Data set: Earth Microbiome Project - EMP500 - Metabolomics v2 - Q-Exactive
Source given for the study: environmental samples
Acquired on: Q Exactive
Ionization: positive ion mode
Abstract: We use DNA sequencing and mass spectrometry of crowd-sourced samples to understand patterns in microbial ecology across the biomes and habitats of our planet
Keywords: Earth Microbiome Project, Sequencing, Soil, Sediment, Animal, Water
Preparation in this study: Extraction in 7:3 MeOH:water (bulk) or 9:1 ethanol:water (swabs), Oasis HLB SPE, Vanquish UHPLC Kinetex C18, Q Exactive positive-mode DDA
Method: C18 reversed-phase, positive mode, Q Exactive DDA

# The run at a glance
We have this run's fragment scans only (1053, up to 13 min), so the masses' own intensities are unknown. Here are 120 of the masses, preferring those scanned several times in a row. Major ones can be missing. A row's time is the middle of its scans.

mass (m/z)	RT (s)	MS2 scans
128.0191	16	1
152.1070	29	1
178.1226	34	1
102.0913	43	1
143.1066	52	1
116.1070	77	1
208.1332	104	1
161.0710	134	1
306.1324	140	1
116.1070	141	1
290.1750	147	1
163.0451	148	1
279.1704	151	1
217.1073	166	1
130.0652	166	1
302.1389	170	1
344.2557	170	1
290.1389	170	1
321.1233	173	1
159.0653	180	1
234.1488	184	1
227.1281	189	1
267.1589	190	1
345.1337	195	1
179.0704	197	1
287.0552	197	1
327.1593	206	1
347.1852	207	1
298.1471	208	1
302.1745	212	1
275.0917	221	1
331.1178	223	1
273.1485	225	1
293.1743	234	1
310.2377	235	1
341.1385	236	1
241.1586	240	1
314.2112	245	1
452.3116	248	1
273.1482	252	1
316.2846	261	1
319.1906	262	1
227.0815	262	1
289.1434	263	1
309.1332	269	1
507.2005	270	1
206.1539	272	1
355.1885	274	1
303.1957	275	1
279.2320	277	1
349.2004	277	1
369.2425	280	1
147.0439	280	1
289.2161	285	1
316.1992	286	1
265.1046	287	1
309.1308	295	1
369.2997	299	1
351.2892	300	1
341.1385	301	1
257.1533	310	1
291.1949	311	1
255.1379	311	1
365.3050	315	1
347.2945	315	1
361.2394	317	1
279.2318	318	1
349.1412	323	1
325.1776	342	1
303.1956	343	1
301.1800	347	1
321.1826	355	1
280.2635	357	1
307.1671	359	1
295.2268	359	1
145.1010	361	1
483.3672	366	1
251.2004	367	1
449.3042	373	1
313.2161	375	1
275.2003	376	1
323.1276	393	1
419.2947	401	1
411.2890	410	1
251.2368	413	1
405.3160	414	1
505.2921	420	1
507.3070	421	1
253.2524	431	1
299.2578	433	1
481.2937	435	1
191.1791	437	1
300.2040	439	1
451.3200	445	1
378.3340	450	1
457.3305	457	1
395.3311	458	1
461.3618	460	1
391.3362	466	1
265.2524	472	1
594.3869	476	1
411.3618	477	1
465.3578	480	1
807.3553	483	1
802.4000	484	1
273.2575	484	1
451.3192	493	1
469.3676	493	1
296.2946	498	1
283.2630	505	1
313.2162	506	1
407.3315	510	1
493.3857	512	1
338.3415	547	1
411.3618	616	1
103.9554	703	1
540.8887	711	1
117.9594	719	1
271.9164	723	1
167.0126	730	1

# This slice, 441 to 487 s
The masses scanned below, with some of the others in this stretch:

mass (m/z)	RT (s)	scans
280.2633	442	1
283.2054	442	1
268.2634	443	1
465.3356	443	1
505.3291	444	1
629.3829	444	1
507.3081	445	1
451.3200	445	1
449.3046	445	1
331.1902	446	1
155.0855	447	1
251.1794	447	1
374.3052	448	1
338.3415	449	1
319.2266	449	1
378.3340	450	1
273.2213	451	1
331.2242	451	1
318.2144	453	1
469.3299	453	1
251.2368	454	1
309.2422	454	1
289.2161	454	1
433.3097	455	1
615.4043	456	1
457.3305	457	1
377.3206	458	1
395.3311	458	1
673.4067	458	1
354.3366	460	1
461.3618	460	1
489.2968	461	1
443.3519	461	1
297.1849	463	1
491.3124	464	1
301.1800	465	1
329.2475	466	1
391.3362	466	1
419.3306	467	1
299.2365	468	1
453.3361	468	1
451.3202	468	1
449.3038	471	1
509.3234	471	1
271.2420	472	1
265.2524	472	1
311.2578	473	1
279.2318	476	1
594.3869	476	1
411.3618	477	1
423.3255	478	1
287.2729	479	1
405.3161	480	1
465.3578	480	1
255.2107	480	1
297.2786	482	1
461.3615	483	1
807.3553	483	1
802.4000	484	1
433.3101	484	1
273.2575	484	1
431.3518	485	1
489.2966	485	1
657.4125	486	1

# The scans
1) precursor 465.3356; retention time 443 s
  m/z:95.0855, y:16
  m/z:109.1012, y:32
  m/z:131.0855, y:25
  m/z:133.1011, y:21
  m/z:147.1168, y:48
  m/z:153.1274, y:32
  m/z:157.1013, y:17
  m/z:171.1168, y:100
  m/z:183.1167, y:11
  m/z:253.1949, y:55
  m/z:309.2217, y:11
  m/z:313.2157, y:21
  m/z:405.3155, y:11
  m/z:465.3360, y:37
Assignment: Best ion formula, uncertain: C31H45O3+. This scan alone may not settle the call.
Peak formulas, by exact mass: 465.3360 precursor | 405.3155 C29H41O+ | 313.2157 C21H29O2+ | 309.2217 C22H29O+ | 253.1949 C19H25+ | 183.1167 C14H15+ | 171.1168 C13H15+ | 157.1013 C12H13+ | 153.1274 C10H17O+ | 109.1012 C8H13+ | 95.0855 C7H11+

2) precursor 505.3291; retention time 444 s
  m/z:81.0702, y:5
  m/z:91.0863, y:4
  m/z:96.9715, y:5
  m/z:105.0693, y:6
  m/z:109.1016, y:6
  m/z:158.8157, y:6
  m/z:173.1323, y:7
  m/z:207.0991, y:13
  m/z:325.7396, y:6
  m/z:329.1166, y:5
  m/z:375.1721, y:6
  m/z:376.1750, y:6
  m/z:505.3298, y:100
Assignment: Best ion formula, uncertain: C31H46NaO4+. This ion alone may not settle the call.
Peak formulas, by exact mass: 505.3298 precursor | 207.0991 C10H16NaO3+ | 173.1323 C13H17+ | 109.1016 C8H13+ | 105.0693 C8H9+ | 81.0702 C6H9+

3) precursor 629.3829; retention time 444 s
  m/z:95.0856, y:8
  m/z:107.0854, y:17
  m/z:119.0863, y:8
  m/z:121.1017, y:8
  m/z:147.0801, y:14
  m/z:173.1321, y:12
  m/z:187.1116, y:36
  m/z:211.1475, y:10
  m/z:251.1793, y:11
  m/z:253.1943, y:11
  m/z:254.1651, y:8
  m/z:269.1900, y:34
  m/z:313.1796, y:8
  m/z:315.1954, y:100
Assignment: Best ion formula, uncertain: C40H53O6+.
Peak formulas, by exact mass: 315.1954 C20H27O3+ | 313.1796 C20H25O3+ | 269.1900 C19H25O+ | 253.1943 C19H25+ | 251.1793 C19H23+ | 211.1475 C16H19+ | 187.1116 C13H15O+ | 173.1321 C13H17+ | 147.0801 C10H11O+ | 119.0863 C9H11+ | 107.0854 C8H11+ | 95.0856 C7H11+

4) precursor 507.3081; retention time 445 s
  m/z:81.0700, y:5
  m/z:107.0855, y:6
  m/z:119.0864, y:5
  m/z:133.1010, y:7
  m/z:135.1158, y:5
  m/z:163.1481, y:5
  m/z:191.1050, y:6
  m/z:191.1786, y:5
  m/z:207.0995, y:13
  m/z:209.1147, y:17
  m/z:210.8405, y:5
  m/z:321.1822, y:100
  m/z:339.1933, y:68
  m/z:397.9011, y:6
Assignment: Low-mass fragments fit 163.1481 C12H19+, 107.0855 C8H11+, 81.0700 C6H9+.

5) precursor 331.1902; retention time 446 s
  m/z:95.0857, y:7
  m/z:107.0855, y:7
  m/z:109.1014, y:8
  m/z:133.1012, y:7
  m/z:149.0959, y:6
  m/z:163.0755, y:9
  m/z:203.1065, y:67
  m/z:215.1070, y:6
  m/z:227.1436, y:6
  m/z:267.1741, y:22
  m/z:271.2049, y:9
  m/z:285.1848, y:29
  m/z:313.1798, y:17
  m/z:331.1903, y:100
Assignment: Ion formula C20H27O4+; adduct and structure open. This scan alone may not settle the call.
Peak formulas, by exact mass: 331.1903 precursor | 313.1798 C20H25O3+ | 285.1848 C19H25O2+ | 267.1741 C19H23O+ | 227.1436 C16H19O+ | 215.1070 C14H15O2+ | 203.1065 C13H15O2+ | 163.0755 C10H11O2+ | 149.0959 C10H13O+ | 109.1014 C8H13+ | 107.0855 C8H11+ | 95.0857 C7H11+

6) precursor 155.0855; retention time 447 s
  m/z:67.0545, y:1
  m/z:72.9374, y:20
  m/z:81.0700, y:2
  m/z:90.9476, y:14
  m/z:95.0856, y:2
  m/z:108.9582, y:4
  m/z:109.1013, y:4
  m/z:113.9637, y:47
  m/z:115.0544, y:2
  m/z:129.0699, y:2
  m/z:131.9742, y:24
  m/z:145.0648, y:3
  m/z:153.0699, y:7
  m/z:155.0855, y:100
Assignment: Best ion formula, uncertain: C12H11+. Possibly formed in the source. Some main peaks are unassigned, so the spectrum may be mixed.

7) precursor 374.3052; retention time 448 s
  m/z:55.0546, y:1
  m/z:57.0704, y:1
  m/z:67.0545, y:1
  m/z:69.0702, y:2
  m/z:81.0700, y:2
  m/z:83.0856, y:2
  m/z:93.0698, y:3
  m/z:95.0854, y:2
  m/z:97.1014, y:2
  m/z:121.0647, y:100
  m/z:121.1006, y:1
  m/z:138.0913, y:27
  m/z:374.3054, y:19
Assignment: Ion C24H40NO2+, likely [M+H]+ of C24H39NO2; structure open.
Peak formulas, by exact mass: 374.3054 precursor | 138.0913 C8H12NO+ | 121.0647 C8H9O+

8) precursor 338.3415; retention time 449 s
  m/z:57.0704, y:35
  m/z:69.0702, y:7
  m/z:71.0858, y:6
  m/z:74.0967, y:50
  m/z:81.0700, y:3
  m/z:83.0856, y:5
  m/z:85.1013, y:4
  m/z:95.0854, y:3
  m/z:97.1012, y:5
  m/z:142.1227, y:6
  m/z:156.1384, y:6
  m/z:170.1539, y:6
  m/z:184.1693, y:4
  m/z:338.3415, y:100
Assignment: Ion C22H44NO+, likely [M+H]+ of C22H43NO; structure open.
Peak formulas, by exact mass: 338.3415 precursor | 184.1693 C11H22NO+ | 170.1539 C10H20NO+ | 156.1384 C9H18NO+ | 142.1227 C8H16NO+ | 97.1012 C7H13+ | 95.0854 C7H11+ | 85.1013 C6H13+ | 83.0856 C6H11+ | 81.0700 C6H9+ | 74.0967 C4H12N+ | 71.0858 C5H11+ | 69.0702 C5H9+ | 57.0704 C4H9+

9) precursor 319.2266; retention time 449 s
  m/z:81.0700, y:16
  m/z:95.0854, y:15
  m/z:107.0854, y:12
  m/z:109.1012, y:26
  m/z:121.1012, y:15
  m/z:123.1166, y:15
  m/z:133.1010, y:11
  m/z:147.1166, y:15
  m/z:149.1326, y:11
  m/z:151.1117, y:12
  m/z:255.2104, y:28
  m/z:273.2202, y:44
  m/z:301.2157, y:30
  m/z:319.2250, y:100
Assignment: Ion C20H31O3+, likely [M+H]+ of C20H30O3; structure open. Class: Prenol lipids.
Possible structures (probability): Isosteviol, CC12CCC3C(CCC4C(C)(C(=O)O)CCCC34C)(CC1=O)C2 as [M+H]+: 12% | Steviol, C=C1CC23CCC4C(C)(C(=O)O)CCCC4(C)C2CCC1(O)C3 as [M+H]+: 9% | C=C1CCC2C(C)(C(=O)O)CCCC2(C)C1CCC(=CCO)CO as [M+H-H2O]+: 7% | CC(C)C1=CC2(O)CCC3C(C)(C)CCCC34C(=O)OC24CC1 as [M+H]+: 5% | other: 67%
Peak formulas, by exact mass: 319.2250 precursor | 301.2157 C20H29O2+ | 255.2104 C19H27+ | 151.1117 C10H15O+ | 149.1326 C11H17+ | 123.1166 C9H15+ | 109.1012 C8H13+ | 107.0854 C8H11+ | 95.0854 C7H11+ | 81.0700 C6H9+

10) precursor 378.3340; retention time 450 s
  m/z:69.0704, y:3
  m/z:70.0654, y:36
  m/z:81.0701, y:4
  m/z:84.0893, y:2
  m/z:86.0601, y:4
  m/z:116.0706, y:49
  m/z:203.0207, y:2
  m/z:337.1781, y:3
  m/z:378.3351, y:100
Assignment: Low-mass fragments fit 116.0706 C5H10NO2+, 86.0601 C4H8NO+, 81.0701 C6H9+, 70.0654 C4H8N+. Commonly read as 70.0654 (proline immonium), though other structures fit.

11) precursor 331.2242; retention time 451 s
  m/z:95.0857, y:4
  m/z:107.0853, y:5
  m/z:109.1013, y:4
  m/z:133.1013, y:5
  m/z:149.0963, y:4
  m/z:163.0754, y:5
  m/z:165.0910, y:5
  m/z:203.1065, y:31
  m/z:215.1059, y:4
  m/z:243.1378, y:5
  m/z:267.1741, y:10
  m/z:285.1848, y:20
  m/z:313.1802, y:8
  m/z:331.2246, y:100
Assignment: Ion formula C19H32NaO3+; adduct and structure open. This ion alone may not settle the call.

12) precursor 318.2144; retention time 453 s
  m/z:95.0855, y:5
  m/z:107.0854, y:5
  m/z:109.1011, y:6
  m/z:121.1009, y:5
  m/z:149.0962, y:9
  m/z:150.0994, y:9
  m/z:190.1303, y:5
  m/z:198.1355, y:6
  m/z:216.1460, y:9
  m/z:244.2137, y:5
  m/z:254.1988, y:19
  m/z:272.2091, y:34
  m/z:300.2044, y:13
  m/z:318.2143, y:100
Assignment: Best ion formula, uncertain: C20H29O3+. What was isolated is the M+1 isotope of that ion.

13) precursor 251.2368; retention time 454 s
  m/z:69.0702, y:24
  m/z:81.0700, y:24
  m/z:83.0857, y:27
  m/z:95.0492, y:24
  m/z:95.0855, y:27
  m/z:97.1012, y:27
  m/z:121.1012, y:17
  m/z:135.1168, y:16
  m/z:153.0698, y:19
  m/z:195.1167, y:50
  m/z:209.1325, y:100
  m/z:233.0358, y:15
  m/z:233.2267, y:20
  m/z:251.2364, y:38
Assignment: Ion formula C17H31O+; adduct and structure open.
Peak formulas, by exact mass: 251.2364 precursor | 233.2267 C17H29+ | 135.1168 C10H15+ | 97.1012 C7H13+ | 95.0855 C7H11+ | 95.0492 C6H7O+ | 83.0857 C6H11+ | 81.0700 C6H9+ | 69.0702 C5H9+

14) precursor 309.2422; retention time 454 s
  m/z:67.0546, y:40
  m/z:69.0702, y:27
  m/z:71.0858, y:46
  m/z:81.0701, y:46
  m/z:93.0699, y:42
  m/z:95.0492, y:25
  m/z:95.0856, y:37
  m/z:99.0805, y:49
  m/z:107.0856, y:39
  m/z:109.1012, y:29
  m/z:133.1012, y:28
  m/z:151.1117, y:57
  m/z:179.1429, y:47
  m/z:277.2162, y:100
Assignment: Likely the lipid FA 18:3;O methyl ester (C19H32O3, [M+H]+).
Peak formulas, by exact mass: 277.2162 C18H29O2+ | 179.1429 C12H19O+ | 151.1117 C10H15O+ | 109.1012 C8H13+ | 107.0856 C8H11+ | 99.0805 C6H11O+ | 95.0856 C7H11+ | 95.0492 C6H7O+ | 93.0699 C7H9+ | 81.0701 C6H9+ | 71.0858 C5H11+ | 69.0702 C5H9+ | 67.0546 C5H7+

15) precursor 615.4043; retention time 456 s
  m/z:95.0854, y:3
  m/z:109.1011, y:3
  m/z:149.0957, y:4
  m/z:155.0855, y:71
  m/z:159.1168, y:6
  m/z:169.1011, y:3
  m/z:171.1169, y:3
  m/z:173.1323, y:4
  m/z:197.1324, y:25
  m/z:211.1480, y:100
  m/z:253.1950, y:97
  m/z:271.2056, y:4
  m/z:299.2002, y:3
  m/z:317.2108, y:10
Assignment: Ranked ion formulas (unconfirmed): C40H55O5+ 0.81. If right, neutral C40H54O5, [M+H]+. If C40H55O5+: peaks explained: 317.2108 C20H29O3+, 253.1950 C19H25+, 211.1480 C16H19+, 197.1324 C15H17+, 155.0855 C12H11+, 149.0957 C10H13O+.

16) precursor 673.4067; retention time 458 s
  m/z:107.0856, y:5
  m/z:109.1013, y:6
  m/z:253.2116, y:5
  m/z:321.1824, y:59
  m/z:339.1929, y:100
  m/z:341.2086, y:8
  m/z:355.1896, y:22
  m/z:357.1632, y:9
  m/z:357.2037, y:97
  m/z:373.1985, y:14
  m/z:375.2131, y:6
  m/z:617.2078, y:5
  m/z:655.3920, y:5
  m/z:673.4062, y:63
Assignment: Ion C40H58NaO7+, likely [M+Na]+ of C40H58O7; structure open.
Possible structures for C40H58O7 [M+Na]+ (probability): CC1=CC2OC(OOC3OC4C=C(C)CCC=C(C)CCC5OC5(C)CC(O)C4=C3C)C(C)=C2CCC2(C)OC2CCC(C)=CCC1 (in silico): 4% | CC1=CC2OC(OOC3OC4C=C(CO)CCC=C(C)CCC5OC5(C)CCC4=C3C)C(C)=C2CCC2(C)OC2CCC(C)=CCC1 (in silico): 3% | CC1=CC2OC(OOC3OC4C=C(C)CC(O)C=C(C)CCC5OC5(C)CCC4=C3C)C(C)=C2CCC2(C)OC2CCC(C)=CCC1 (in silico): 3% | other: 90%
Peak formulas, by exact mass: 673.4062 precursor | 375.2131 C20H32NaO5+ | 373.1985 C20H30NaO5+ | 357.2037 C20H30NaO4+ | 357.1632 C28H21+ | 355.1896 C22H27O4+ | 341.2086 C20H30NaO3+ | 339.1929 C20H28NaO3+ | 321.1824 C20H26NaO2+ | 109.1013 C8H13+ | 107.0856 C8H11+

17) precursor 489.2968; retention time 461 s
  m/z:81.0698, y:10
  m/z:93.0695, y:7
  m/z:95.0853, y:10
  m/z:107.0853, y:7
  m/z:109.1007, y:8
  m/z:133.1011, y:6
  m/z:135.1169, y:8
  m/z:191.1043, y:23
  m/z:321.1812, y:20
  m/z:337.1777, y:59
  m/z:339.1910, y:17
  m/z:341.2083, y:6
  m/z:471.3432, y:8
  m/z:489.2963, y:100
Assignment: Best ion formula, uncertain: C30H42NaO4+. This ion alone may not settle the call.
Peak formulas, by exact mass: 489.2963 precursor | 341.2083 C20H30NaO3+ | 337.1777 C20H26NaO3+ | 191.1043 C10H16NaO2+ | 135.1169 C10H15+ | 109.1007 C8H13+ | 107.0853 C8H11+ | 95.0853 C7H11+ | 93.0695 C7H9+ | 81.0698 C6H9+

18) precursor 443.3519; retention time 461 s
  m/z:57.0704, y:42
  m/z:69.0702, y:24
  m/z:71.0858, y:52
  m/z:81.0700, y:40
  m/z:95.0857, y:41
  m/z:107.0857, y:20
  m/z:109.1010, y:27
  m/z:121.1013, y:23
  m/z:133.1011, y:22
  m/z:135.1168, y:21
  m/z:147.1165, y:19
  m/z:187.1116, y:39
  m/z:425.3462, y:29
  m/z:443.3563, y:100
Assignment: Low-mass fragments fit 135.1168 C10H15+, 109.1010 C8H13+, 107.0857 C8H11+, 95.0857 C7H11+, 81.0700 C6H9+, 71.0858 C5H11+, 69.0702 C5H9+.

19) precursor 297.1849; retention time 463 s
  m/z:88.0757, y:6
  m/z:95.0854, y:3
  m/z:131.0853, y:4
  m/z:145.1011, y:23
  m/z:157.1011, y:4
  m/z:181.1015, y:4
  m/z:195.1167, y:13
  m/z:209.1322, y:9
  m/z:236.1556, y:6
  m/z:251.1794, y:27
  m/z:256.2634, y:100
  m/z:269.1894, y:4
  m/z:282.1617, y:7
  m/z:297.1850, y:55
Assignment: Ion formula C20H25O2+; adduct and structure open.

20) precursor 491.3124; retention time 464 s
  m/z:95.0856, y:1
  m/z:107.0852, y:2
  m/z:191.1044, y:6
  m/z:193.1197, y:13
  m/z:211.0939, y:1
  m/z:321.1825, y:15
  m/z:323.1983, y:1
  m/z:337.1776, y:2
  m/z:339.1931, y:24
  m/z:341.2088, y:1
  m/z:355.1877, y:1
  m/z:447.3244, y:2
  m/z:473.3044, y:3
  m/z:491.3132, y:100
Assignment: Best ion formula, uncertain: C30H44NaO4+.
Peak formulas, by exact mass: 491.3132 precursor | 447.3244 C29H44NaO2+ | 355.1877 C20H28NaO4+ | 341.2088 C20H30NaO3+ | 339.1931 C20H28NaO3+ | 337.1776 C20H26NaO3+ | 323.1983 C20H28NaO2+ | 321.1825 C20H26NaO2+ | 211.0939 C9H16NaO4+ | 193.1197 C10H18NaO2+ | 191.1044 C10H16NaO2+ | 107.0852 C8H11+ | 95.0856 C7H11+

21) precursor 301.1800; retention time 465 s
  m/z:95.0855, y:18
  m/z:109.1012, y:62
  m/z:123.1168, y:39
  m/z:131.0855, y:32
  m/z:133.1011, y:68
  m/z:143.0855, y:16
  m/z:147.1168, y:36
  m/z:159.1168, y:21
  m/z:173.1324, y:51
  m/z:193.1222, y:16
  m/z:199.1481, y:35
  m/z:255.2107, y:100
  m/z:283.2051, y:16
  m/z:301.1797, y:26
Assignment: Ion formula C19H25O3+; adduct and structure open.
Peak formulas, by exact mass: 301.1797 precursor | 199.1481 C15H19+ | 193.1222 C12H17O2+ | 173.1324 C13H17+ | 143.0855 C11H11+ | 123.1168 C9H15+ | 109.1012 C8H13+ | 95.0855 C7H11+

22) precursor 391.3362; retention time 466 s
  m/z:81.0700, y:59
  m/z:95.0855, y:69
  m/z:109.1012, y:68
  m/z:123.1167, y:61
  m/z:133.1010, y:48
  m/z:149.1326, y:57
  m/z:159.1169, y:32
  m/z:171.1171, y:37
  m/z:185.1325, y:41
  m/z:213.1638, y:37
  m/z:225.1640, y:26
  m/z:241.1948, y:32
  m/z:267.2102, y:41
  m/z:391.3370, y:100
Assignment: Best ion formula, uncertain: C29H43+. This ion alone may not settle the call.
Peak formulas, by exact mass: 391.3370 precursor | 267.2102 C20H27+ | 241.1948 C18H25+ | 225.1640 C17H21+ | 213.1638 C16H21+ | 185.1325 C14H17+ | 171.1171 C13H15+ | 149.1326 C11H17+ | 123.1167 C9H15+ | 109.1012 C8H13+ | 95.0855 C7H11+ | 81.0700 C6H9+

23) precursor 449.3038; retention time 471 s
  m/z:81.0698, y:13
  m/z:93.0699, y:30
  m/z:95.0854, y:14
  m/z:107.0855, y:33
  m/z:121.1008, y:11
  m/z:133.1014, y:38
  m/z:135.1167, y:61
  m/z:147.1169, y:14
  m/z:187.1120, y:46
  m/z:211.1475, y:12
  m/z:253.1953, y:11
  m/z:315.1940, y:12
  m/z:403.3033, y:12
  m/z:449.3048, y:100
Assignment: Best ion formula, uncertain: C28H42NaO3+. This ion alone may not settle the call.
Peak formulas, by exact mass: 449.3048 precursor | 315.1940 C18H28NaO3+ | 253.1953 C19H25+ | 211.1475 C16H19+ | 187.1120 C13H15O+ | 135.1167 C10H15+ | 107.0855 C8H11+ | 95.0854 C7H11+ | 93.0699 C7H9+ | 81.0698 C6H9+

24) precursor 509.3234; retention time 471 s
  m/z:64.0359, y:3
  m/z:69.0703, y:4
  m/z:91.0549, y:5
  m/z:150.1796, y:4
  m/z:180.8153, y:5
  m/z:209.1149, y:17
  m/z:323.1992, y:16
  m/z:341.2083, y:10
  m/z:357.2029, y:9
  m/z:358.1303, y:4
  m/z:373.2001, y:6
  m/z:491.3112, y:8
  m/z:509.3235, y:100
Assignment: Best ion formula, uncertain: C30H46NaO5+. This scan alone may not settle the call.
Peak formulas, by exact mass: 509.3235 precursor | 373.2001 C22H29O5+ | 357.2029 C20H30NaO4+ | 341.2083 C20H30NaO3+ | 209.1149 C10H18NaO3+ | 91.0549 C7H7+ | 69.0703 C5H9+

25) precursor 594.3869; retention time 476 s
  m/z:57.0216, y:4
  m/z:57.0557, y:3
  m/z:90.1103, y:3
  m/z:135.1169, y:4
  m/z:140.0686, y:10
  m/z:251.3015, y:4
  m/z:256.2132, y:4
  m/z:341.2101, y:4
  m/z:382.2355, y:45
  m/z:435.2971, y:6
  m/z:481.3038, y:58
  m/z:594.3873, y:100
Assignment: Ion C33H53N3NaO5+, likely [M+Na]+ of C33H53N3O5; structure open. This ion alone may not settle the call.
Peak formulas, by exact mass: 594.3873 precursor | 481.3038 C27H42N2NaO4+ | 435.2971 C26H40N2NaO2+ | 382.2355 C22H33NNaO3+ | 140.0686 C5H11NNaO2+ | 135.1169 C10H15+

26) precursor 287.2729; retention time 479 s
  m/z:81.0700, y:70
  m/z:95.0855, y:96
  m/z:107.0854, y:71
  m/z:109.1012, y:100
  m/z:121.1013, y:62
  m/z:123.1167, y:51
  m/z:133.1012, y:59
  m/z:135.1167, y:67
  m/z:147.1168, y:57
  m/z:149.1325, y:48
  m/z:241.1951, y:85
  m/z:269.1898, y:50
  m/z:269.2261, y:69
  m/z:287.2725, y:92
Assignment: Best ion formula, uncertain: C21H35+. This scan alone may not settle the call.
Peak formulas, by exact mass: 287.2725 precursor | 149.1325 C11H17+ | 135.1167 C10H15+ | 123.1167 C9H15+ | 109.1012 C8H13+ | 107.0854 C8H11+ | 95.0855 C7H11+ | 81.0700 C6H9+

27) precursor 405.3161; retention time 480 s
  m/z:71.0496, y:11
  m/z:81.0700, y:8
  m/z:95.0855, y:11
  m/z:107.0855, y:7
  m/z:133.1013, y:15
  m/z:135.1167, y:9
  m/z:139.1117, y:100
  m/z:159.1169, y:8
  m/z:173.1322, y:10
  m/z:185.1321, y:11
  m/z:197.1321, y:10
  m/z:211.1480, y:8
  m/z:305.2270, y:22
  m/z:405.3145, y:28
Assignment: Best ion formula, uncertain: C29H41O+. This ion alone may not settle the call.
Peak formulas, by exact mass: 405.3145 precursor | 305.2270 C23H29+ | 211.1480 C16H19+ | 197.1321 C15H17+ | 185.1321 C14H17+ | 173.1322 C13H17+ | 139.1117 C9H15O+ | 135.1167 C10H15+ | 107.0855 C8H11+ | 95.0855 C7H11+ | 81.0700 C6H9+ | 71.0496 C4H7O+

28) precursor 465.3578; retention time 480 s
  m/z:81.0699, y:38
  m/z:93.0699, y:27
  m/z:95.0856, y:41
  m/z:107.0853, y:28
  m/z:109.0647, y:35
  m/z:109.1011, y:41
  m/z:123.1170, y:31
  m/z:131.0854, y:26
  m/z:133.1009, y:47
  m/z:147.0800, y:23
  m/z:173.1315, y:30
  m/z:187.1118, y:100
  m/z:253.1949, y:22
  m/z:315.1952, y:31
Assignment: Best ion formula, uncertain: C28H49O5+.
Peak formulas, by exact mass: 253.1949 C19H25+ | 187.1118 C13H15O+ | 173.1315 C13H17+ | 147.0800 C10H11O+ | 123.1170 C9H15+ | 109.1011 C8H13+ | 109.0647 C7H9O+ | 107.0853 C8H11+ | 95.0856 C7H11+ | 93.0699 C7H9+ | 81.0699 C6H9+

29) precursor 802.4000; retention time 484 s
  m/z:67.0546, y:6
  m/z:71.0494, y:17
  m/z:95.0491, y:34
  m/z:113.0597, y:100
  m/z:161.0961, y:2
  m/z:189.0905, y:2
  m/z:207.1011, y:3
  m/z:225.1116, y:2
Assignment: Low-mass fragments fit 113.0597 C6H9O2+, 95.0491 C6H7O+, 71.0494 C4H7O+, 67.0546 C5H7+.

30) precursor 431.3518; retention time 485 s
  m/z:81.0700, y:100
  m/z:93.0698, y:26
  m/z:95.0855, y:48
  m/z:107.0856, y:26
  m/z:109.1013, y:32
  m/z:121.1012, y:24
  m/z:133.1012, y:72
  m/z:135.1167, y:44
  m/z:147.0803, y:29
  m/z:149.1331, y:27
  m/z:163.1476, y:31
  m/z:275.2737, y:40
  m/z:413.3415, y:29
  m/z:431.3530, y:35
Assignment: Ion formula C28H47O3+; adduct and structure open.
Peak formulas, by exact mass: 431.3530 precursor | 413.3415 C28H45O2+ | 275.2737 C20H35+ | 163.1476 C12H19+ | 149.1331 C11H17+ | 147.0803 C10H11O+ | 135.1167 C10H15+ | 109.1013 C8H13+ | 107.0856 C8H11+ | 95.0855 C7H11+ | 93.0698 C7H9+ | 81.0700 C6H9+

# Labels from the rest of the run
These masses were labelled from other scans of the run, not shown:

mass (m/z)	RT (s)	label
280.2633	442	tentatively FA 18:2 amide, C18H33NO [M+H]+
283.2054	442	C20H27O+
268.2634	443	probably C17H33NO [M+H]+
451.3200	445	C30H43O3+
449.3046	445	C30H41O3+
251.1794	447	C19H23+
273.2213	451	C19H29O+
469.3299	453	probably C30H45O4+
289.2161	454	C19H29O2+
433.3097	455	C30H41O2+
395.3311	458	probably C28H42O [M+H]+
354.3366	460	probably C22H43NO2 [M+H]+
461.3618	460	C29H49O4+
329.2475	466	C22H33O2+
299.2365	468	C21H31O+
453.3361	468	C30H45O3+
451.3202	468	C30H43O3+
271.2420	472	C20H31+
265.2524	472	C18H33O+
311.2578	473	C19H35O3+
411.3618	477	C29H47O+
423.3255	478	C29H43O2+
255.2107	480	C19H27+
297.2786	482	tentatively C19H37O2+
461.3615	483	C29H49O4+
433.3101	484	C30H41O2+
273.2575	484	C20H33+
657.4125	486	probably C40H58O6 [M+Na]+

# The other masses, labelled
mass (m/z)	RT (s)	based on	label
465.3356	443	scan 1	tentatively C31H45O3+
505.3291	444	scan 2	tentatively C31H46NaO4+
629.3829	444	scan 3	tentatively C40H53O6+
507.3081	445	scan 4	unknown
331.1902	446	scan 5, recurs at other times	probably C20H27O4+ (perhaps background, or a peak's tail)
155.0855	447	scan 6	tentatively C12H11+ (the spectrum may be mixed)
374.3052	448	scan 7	probably C24H39NO2 [M+H]+
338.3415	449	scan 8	probably C22H43NO [M+H]+
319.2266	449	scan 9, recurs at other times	probably C20H30O3 [M+H]+ (perhaps background, or a peak's tail)
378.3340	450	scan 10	unknown
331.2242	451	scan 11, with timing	probably [M+Na]+ of the molecule that gives 309.2422 (likely FA 18:3;O methyl ester)
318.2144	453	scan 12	perhaps an isotope peak of C20H29O3+
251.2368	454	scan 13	C17H31O+
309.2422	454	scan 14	likely FA 18:3;O methyl ester, C19H32O3 [M+H]+
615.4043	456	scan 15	unknown
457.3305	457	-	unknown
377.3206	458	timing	probably [M+H-H2O]+ of the molecule that gives 395.3311 (C28H42O)
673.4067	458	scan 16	probably C40H58O7 [M+Na]+
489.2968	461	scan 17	tentatively C30H42NaO4+
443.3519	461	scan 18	unknown
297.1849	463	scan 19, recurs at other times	probably C20H25O2+ (perhaps background, or a peak's tail)
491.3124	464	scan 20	tentatively C30H44NaO4+
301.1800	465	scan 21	C19H25O3+
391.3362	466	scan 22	tentatively C29H43+
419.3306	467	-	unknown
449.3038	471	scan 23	tentatively C28H42NaO3+
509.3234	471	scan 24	tentatively C30H46NaO5+
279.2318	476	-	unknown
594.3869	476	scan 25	probably C33H53N3O5 [M+Na]+
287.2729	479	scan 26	tentatively C21H35+
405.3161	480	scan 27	tentatively C29H41O+
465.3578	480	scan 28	tentatively C28H49O5+
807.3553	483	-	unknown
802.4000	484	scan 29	unknown
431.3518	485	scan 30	C28H47O3+
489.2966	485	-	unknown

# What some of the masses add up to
- At 454 s, 2 masses probably come from one molecule, likely FA 18:3;O methyl ester (C19H32O3): 309.2422 [M+H]+ and 331.2242 [M+Na]+.
- At 458 s, 2 masses probably come from one molecule, C28H42O: 395.3311 [M+H]+ and 377.3206 [M+H-H2O]+.